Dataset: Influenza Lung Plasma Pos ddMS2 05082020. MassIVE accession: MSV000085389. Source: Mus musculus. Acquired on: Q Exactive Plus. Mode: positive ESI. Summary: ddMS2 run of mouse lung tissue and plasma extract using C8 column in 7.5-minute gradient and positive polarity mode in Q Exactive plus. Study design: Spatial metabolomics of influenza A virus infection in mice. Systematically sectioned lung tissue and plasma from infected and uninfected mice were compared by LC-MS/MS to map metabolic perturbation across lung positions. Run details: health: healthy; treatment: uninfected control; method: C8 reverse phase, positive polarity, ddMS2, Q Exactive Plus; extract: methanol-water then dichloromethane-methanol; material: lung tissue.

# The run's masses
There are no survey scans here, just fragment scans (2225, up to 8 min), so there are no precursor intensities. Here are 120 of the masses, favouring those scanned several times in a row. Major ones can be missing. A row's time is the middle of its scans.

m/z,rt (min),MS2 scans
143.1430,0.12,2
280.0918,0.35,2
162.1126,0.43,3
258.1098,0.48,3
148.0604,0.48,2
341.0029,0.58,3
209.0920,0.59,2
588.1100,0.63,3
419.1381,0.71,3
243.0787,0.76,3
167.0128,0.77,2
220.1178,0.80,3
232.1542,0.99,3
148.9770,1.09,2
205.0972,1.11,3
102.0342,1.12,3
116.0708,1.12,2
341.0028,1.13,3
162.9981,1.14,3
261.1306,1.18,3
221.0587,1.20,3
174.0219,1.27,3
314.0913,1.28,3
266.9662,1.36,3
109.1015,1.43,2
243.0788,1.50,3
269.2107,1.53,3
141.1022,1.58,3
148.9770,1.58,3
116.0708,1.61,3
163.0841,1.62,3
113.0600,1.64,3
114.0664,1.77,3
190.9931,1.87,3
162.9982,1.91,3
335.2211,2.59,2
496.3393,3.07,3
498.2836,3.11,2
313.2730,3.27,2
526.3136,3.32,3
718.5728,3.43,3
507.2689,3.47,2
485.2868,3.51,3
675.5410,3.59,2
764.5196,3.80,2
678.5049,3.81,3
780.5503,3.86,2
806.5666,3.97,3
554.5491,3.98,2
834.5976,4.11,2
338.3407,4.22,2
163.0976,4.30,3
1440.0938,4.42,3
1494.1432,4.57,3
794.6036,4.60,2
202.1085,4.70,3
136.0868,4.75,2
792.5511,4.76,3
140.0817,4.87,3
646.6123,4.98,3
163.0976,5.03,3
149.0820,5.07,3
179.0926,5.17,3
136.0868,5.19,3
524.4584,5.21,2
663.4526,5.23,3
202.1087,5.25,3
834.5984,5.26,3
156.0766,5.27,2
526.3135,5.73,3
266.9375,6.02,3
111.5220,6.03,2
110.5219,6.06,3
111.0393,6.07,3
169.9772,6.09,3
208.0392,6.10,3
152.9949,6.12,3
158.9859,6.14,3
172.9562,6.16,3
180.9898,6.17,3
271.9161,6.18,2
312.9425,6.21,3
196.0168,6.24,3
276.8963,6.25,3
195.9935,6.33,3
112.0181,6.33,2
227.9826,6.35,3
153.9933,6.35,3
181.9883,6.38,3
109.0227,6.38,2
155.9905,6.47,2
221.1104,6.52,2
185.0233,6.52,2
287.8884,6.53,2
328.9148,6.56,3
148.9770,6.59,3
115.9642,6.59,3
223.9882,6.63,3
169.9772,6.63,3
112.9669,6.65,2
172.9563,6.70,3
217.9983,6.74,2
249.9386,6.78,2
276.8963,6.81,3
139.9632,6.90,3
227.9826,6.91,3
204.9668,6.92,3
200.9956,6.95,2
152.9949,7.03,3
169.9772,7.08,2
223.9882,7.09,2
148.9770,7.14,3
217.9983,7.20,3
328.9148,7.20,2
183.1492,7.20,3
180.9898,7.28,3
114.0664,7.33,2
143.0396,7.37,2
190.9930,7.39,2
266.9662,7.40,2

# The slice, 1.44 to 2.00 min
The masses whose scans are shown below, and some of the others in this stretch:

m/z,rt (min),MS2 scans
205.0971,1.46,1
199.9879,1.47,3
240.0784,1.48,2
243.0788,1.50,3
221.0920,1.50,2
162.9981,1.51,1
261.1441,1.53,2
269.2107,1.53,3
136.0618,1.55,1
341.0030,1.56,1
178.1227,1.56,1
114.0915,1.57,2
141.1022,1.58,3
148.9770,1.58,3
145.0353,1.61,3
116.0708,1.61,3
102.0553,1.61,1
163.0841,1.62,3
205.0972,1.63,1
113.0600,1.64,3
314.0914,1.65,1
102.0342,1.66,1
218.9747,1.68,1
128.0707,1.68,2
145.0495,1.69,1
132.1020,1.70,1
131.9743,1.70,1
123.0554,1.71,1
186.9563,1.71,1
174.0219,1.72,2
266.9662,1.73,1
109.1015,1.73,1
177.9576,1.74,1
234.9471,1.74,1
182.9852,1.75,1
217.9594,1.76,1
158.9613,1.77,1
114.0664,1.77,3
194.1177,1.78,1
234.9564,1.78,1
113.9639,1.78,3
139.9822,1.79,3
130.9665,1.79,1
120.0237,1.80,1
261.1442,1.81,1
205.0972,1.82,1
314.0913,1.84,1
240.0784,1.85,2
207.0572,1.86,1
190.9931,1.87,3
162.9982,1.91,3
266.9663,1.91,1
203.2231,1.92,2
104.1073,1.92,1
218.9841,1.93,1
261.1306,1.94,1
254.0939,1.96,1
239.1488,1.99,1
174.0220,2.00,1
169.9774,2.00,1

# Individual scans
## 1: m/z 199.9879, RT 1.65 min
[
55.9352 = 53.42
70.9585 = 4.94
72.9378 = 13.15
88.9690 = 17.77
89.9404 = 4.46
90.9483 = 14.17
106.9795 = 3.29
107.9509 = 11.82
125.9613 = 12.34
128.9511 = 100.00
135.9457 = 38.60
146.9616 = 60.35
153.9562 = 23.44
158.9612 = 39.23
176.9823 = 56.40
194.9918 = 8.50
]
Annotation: Likely inorganic or metal-containing ion. Confidence 0.80.

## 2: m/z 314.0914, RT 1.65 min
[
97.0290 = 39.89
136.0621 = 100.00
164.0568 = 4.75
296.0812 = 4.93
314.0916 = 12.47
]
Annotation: [M+H]+ of C11H15N5O4S, probably 5'-Deoxy-5'-(methylsulfinyl)adenosine, C[S+]([O-])CC1OC(n2cnc3c(N)ncnc32)C(O)C1O. Confidence 0.72. Class: 5'-deoxyribonucleosides.
Peaks:
  97.0290 C5H5O2+
  164.0568 C6H6N5O+
  314.0916 precursor
Structure candidates for C11H15N5O4S [M+H]+, most likely first:
  5'-Deoxy-5'-(methylsulfinyl)adenosine, C[S+]([O-])CC1OC(n2cnc3c(N)ncnc32)C(O)C1O: 0.72
  not listed: 0.28

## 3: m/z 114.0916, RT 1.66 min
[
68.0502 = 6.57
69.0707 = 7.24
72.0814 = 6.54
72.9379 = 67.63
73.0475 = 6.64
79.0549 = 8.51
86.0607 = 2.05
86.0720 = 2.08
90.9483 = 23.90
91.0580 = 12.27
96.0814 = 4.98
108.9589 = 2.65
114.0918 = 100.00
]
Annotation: Ion formula C6H12NO+; adduct and structure open.

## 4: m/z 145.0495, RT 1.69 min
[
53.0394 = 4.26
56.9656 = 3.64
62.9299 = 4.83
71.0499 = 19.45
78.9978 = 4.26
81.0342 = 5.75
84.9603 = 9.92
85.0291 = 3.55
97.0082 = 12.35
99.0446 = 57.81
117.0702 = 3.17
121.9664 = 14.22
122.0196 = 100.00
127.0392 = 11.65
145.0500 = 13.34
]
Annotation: Ion formula C6H9O4+; adduct and structure open. Some main peaks are unassigned, so the spectrum may be mixed.

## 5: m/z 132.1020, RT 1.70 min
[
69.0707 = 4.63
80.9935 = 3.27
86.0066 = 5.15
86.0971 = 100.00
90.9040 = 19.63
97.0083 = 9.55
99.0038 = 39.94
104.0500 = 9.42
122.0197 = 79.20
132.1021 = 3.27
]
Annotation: Likely formula C6H13NO2 ([M+H]+, ion C6H14NO2+). Some main peaks are unassigned, so the spectrum may be mixed.

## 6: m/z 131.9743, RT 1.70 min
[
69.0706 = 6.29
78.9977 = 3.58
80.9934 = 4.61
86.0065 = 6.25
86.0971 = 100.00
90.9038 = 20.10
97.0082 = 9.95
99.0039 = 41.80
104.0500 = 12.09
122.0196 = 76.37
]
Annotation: No confident match or formula.

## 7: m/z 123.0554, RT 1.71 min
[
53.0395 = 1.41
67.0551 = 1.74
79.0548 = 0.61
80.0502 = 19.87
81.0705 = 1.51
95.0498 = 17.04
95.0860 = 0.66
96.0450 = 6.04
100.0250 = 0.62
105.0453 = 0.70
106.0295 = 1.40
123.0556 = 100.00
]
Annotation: [M+H]+ of C6H6N2O; a weak lead is Nicotinamide, NC(=O)c1cccnc1 or something close to it. Confidence 0.68. Class: Pyridines and derivatives.
Peaks:
  53.0395 C4H5+ (C2H2N2O lost)
  67.0551 C5H7+ (CN2O lost)
  80.0502 C5H6N+ (HNCO lost)
  96.0450 C5H6NO+ (HCN lost)
  106.0295 C6H4NO+ (NH3 lost)
  123.0556 precursor
Structure candidates for C6H6N2O [M+H]+, most likely first:
  Nicotinamide, NC(=O)c1cccnc1: 0.48
  not listed: 0.52

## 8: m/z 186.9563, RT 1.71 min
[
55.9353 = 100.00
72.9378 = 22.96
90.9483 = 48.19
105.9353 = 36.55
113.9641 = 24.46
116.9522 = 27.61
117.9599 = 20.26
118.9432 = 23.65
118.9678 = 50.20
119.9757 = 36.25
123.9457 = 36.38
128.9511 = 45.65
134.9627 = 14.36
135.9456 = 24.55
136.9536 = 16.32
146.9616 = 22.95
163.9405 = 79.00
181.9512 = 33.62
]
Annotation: Likely inorganic or metal-containing ion. Confidence 0.80.

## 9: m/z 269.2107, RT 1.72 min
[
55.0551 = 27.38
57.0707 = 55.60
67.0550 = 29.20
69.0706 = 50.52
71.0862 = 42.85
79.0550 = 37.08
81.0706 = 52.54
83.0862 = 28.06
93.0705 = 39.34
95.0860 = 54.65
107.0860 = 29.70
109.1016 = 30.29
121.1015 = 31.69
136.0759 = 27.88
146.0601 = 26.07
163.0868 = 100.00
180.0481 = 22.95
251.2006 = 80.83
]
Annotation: Ion formula C16H29O3+; adduct and structure open. Confidence 0.97.
Peaks:
  55.0551 C4H7+
  57.0707 C4H9+
  67.0550 C5H7+
  69.0706 C5H9+
  71.0862 C5H11+
  79.0550 C6H7+
  81.0706 C6H9+
  83.0862 C6H11+
  93.0705 C7H9+
  95.0860 C7H11+
  107.0860 C8H11+
  109.1016 C8H13+
  121.1015 C9H13+

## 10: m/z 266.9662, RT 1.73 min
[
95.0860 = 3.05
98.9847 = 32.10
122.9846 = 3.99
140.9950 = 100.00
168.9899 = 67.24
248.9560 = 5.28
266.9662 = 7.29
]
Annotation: [M+H]+ of C3H8O10P2; best candidate, uncertain: 2,3-Bisphosphoglyceric acid, O=C(O)C(COP(=O)(O)O)OP(=O)(O)O. Confidence 0.66. Class: Organic phosphonic acids and derivatives.
Peaks:
  98.9847 H4O4P+
  140.9950 C2H6O5P+
  168.9899 C3H6O6P+ (H3PO4 lost)
  266.9662 precursor
Structure candidates for C3H8O10P2 [M+H]+, most likely first:
  2,3-Bisphosphoglyceric acid, O=C(O)C(COP(=O)(O)O)OP(=O)(O)O: 0.66
  1,3-Bisphosphoglyceric acid, O=C(OP(=O)(O)O)C(O)COP(=O)(O)O: 0.09
  (1,2-dihydroxy-3-oxo-3-phosphonooxypropyl)phosphonic acid, O=C(OP(=O)(O)O)C(O)C(O)P(=O)(O)O: 0.03
  not listed: 0.22

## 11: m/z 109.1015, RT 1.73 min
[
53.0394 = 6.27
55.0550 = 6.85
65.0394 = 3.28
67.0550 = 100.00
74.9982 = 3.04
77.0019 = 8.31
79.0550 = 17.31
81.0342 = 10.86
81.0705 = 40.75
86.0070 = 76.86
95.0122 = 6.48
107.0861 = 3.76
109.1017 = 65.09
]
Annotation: Tentative composition C8H13+. Confidence 0.63.
Peaks:
  53.0394 C4H5+ (C4H8 lost)
  55.0550 C4H7+ (C4H6 lost)
  67.0550 C5H7+ (C3H6 lost)
  79.0550 C6H7+ (C2H6 lost)
  81.0705 C6H9+ (C2H4 lost)
  109.1017 precursor

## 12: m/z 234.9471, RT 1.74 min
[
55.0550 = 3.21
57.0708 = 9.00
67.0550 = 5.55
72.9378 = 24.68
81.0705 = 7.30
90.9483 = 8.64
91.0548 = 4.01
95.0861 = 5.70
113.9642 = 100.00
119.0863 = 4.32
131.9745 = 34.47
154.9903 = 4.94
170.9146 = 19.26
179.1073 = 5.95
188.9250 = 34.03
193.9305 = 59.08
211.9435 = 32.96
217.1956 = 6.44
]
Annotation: Likely iron adduct ion: FeC4H7N2O4S+. Confidence 0.60.

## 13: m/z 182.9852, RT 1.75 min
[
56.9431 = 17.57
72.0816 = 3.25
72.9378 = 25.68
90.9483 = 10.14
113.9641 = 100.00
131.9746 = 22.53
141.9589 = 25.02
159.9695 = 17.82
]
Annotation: Likely inorganic or metal-containing ion. Confidence 0.80.

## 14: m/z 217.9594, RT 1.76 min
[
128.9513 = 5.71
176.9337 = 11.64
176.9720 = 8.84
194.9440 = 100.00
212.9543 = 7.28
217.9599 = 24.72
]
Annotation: Likely inorganic or metal-containing ion. Confidence 0.80.

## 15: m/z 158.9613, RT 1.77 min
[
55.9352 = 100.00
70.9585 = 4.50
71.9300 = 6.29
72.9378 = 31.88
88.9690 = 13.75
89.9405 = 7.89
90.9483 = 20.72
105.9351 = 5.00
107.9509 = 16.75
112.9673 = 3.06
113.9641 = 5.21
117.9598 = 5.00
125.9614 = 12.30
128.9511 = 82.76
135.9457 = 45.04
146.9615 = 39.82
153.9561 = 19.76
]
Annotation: Likely salt cluster ion. Confidence 0.80.

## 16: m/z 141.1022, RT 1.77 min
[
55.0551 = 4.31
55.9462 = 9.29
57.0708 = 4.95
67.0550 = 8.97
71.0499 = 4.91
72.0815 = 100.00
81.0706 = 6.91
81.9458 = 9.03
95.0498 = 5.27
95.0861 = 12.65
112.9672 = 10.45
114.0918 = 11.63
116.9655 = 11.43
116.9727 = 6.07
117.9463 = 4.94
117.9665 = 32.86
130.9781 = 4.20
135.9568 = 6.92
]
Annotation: Likely formula C7H12N2O ([M+H]+, ion C7H13N2O+). Confidence 0.83.
Peaks:
  55.0551 C4H7+ (C3H6N2O lost)
  57.0708 C4H9+ (C3H4N2O lost)
  67.0550 C5H7+ (C2H6N2O lost)
  71.0499 C4H7O+ (C3H6N2 lost)
  72.0815 C4H10N+ (C3H3NO lost)
  81.0706 C6H9+ (CH4N2O lost)
  95.0498 C6H7O+ (CH6N2 lost)
  114.0918 C6H12NO+ (HCN lost)

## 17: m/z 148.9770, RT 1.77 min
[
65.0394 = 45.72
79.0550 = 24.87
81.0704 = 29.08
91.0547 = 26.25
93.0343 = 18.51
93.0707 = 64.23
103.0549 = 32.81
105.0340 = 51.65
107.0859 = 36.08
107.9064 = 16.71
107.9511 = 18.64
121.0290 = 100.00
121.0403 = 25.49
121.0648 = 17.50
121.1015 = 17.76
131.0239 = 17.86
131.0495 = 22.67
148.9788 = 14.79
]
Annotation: Not annotated.

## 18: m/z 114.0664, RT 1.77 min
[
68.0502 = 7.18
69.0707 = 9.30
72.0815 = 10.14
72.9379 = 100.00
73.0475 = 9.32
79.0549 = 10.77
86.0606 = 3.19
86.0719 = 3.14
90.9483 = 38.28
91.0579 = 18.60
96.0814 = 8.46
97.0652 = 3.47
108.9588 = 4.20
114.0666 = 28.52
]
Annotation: Tentative composition C4H8N3O+. A better scan would help confirm this.

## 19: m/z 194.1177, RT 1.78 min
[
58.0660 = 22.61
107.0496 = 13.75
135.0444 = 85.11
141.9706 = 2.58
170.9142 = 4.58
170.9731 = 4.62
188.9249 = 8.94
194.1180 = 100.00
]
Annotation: Likely formula C11H16NO2 ([M]+, ion C11H16NO2+). Confidence 0.87.
Peaks:
  58.0660 C3H8N+
  107.0496 C7H7O+ (C4H9NO lost)
  135.0444 C8H7O2+ (C3H9N lost)
  194.1180 precursor
Structure candidates for C11H16NO2 [M]+, most likely first:
  (4-carboxyphenyl)methyl-trimethylazanium, C[N+](C)(C)Cc1ccc(C(=O)O)cc1: 0.57
  (3-carboxyphenyl)methyl-trimethylazanium, C[N+](C)(C)Cc1cccc(C(=O)O)c1: 0.06
  not listed: 0.37

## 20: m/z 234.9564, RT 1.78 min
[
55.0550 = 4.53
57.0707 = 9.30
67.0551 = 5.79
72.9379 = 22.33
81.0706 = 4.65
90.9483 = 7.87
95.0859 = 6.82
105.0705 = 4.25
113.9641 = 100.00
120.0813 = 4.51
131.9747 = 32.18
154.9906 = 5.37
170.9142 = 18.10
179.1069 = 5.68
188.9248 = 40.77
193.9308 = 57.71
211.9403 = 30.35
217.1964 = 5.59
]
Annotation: Likely inorganic or metal-containing ion. Confidence 0.80.

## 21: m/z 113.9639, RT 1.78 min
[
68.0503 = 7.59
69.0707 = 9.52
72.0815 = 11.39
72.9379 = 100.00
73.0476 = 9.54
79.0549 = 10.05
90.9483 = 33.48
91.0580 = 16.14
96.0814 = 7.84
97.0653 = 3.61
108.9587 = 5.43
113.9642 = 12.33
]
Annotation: Likely iron adduct ion: FeC2H4NO+. Confidence 0.97.

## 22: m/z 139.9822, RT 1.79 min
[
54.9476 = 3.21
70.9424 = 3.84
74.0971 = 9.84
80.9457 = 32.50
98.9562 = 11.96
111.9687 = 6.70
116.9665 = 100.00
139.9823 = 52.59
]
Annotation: Likely inorganic or metal-containing ion. Confidence 0.80.

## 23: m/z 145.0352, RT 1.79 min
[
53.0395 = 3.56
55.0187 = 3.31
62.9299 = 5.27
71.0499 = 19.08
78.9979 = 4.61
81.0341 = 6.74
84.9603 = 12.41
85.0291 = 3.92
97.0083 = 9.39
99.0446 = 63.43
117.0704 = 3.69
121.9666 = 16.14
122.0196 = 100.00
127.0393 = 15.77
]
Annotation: Not annotated.

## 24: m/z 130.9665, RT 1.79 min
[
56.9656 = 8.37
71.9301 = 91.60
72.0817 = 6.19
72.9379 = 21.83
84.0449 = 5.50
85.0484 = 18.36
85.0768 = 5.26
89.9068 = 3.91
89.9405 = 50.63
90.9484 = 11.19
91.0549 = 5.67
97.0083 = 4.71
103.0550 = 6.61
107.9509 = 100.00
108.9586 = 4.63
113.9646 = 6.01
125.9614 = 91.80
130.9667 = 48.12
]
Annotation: Likely inorganic or metal-containing ion. Confidence 0.80.

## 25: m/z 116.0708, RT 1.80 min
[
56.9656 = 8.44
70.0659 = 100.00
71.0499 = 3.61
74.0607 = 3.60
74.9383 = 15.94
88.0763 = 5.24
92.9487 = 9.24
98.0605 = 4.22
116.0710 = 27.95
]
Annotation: [M+H]+ of C5H9NO2, probably Proline, O=C(O)C1CCCN1. Confidence 0.77. Class: Carboxylic acids and derivatives.
Peaks:
  70.0659 C4H8N+ pyrrolinium (proline/pyrrolidine immonium)
  88.0763 C4H10NO+ (CO lost)
  98.0605 C5H8NO+ (H2O lost)
  116.0710 precursor
Structure candidates for C5H9NO2 [M+H]+, most likely first:
  Proline, O=C(O)C1CCCN1: 0.77
  2-(prop-1-enylamino)acetic acid, CC=CNCC(=O)O: 0.03
  not listed: 0.20

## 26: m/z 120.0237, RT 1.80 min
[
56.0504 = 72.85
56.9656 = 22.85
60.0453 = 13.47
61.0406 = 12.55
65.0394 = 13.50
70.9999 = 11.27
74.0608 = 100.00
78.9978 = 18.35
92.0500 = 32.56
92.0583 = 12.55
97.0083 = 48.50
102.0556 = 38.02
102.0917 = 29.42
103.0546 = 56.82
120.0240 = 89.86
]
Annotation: By mass alone: 60.0453 C2H6NO+, 56.0504 C3H6N+.

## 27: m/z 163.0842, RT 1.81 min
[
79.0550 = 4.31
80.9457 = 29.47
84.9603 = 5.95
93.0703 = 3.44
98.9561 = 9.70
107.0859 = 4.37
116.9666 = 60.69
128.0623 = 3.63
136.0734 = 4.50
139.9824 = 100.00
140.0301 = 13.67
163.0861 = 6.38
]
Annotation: Comes out with scan 16, and the two masses fit one molecule, C7H12N2O, as [M+H]+ there and [M+Na]+ here. That would make the ion C7H12N2NaO+.

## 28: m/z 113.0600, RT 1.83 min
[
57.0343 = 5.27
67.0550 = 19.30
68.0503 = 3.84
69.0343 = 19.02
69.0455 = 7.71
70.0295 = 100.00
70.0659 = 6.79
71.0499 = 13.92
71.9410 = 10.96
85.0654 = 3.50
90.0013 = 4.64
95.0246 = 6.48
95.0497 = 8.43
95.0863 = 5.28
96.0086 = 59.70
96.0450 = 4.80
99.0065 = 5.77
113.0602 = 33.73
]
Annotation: Likely formula C6H8O2 ([M+H]+, ion C6H9O2+).

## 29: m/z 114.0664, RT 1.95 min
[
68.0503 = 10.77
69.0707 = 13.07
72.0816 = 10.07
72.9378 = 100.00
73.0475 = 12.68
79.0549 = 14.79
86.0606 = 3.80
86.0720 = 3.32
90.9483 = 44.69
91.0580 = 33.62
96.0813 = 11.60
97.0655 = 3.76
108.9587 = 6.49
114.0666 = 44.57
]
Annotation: Tentative composition C4H8N3O+. A better scan would help confirm this.

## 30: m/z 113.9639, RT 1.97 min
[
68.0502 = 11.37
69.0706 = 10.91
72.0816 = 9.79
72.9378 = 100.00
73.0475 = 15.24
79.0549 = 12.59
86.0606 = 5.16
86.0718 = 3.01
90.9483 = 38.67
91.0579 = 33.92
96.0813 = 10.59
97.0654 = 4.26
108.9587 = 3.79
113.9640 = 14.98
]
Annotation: Likely iron adduct ion: FeC2H4NO+. Confidence 0.97.

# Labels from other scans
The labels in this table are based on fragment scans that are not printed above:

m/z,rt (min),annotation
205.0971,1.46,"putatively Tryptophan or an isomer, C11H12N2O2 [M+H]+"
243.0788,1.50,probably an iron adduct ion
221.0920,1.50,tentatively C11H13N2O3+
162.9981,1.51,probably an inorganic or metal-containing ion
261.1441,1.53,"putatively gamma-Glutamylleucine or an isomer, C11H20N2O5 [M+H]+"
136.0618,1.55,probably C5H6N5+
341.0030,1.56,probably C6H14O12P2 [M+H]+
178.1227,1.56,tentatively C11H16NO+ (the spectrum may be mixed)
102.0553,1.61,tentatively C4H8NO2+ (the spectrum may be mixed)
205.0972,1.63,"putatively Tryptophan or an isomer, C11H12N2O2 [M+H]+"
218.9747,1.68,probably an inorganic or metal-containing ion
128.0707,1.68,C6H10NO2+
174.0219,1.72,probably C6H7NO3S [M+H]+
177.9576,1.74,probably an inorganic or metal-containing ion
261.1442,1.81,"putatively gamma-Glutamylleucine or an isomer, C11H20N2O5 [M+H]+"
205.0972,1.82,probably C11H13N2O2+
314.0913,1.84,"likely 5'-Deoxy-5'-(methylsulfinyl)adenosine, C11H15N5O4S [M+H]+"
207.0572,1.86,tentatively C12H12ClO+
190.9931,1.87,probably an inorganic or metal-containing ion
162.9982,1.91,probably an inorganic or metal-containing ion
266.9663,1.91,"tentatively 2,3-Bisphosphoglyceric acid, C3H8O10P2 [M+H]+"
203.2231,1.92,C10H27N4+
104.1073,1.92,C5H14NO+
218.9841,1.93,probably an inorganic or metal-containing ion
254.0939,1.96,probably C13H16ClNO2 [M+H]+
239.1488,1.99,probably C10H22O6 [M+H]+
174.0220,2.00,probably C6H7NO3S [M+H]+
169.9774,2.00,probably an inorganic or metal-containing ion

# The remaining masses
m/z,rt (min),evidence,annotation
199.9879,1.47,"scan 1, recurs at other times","probably an inorganic or metal-containing ion (perhaps background, or a peak's tail)"
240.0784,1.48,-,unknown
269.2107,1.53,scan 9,C16H29O3+
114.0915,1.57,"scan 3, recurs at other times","probably C6H12NO+ (perhaps background, or a peak's tail)"
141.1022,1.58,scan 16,probably C7H12N2O [M+H]+
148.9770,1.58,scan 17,unknown
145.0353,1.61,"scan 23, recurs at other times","unknown (perhaps background, or a peak's tail)"
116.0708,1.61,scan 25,"likely Proline, C5H9NO2 [M+H]+"
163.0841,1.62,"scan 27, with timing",probably [M+Na]+ of the molecule that gives 141.1022 (C7H12N2O)
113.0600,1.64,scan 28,probably C6H8O2 [M+H]+
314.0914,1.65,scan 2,"likely 5'-Deoxy-5'-(methylsulfinyl)adenosine, C11H15N5O4S [M+H]+"
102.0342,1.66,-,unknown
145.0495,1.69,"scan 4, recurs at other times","probably C6H9O4+ (the spectrum may be mixed) (perhaps background, or a peak's tail)"
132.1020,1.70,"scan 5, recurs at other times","probably C6H13NO2 [M+H]+ (the spectrum may be mixed) (perhaps background, or a peak's tail)"
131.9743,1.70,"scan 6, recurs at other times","unknown (perhaps background, or a peak's tail)"
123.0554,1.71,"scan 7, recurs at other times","tentatively Nicotinamide or an isomer, C6H6N2O [M+H]+ (perhaps background, or a peak's tail)"
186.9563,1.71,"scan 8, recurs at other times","probably an inorganic or metal-containing ion (perhaps background, or a peak's tail)"
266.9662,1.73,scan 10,"tentatively 2,3-Bisphosphoglyceric acid, C3H8O10P2 [M+H]+"
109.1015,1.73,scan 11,tentatively C8H13+
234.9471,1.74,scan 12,probably an iron adduct ion
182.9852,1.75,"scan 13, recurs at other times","probably an inorganic or metal-containing ion (perhaps background, or a peak's tail)"
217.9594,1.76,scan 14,probably an inorganic or metal-containing ion
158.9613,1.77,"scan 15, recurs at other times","probably a salt cluster ion (perhaps background, or a peak's tail)"
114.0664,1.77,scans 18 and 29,tentatively C4H8N3O+
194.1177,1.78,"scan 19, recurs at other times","probably C11H16NO2 [M]+ (perhaps background, or a peak's tail)"
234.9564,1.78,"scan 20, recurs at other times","probably an inorganic or metal-containing ion (perhaps background, or a peak's tail)"
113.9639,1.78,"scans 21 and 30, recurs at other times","probably an iron adduct ion (perhaps background, or a peak's tail)"
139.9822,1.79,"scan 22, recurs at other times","probably an inorganic or metal-containing ion (perhaps background, or a peak's tail)"
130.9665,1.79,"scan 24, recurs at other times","probably an inorganic or metal-containing ion (perhaps background, or a peak's tail)"
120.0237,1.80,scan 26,unknown
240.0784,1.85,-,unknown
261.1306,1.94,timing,probably [M+Na]+ of the molecule that gives 239.1488 (C10H22O6)

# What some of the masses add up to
- At 1.58 min, 2 masses probably come from one molecule, C7H12N2O: 141.1022 [M+H]+ and 163.0841 [M+Na]+.
- At 1.99 min, 2 masses probably come from one molecule, C10H22O6: 239.1488 [M+H]+ and 261.1306 [M+Na]+.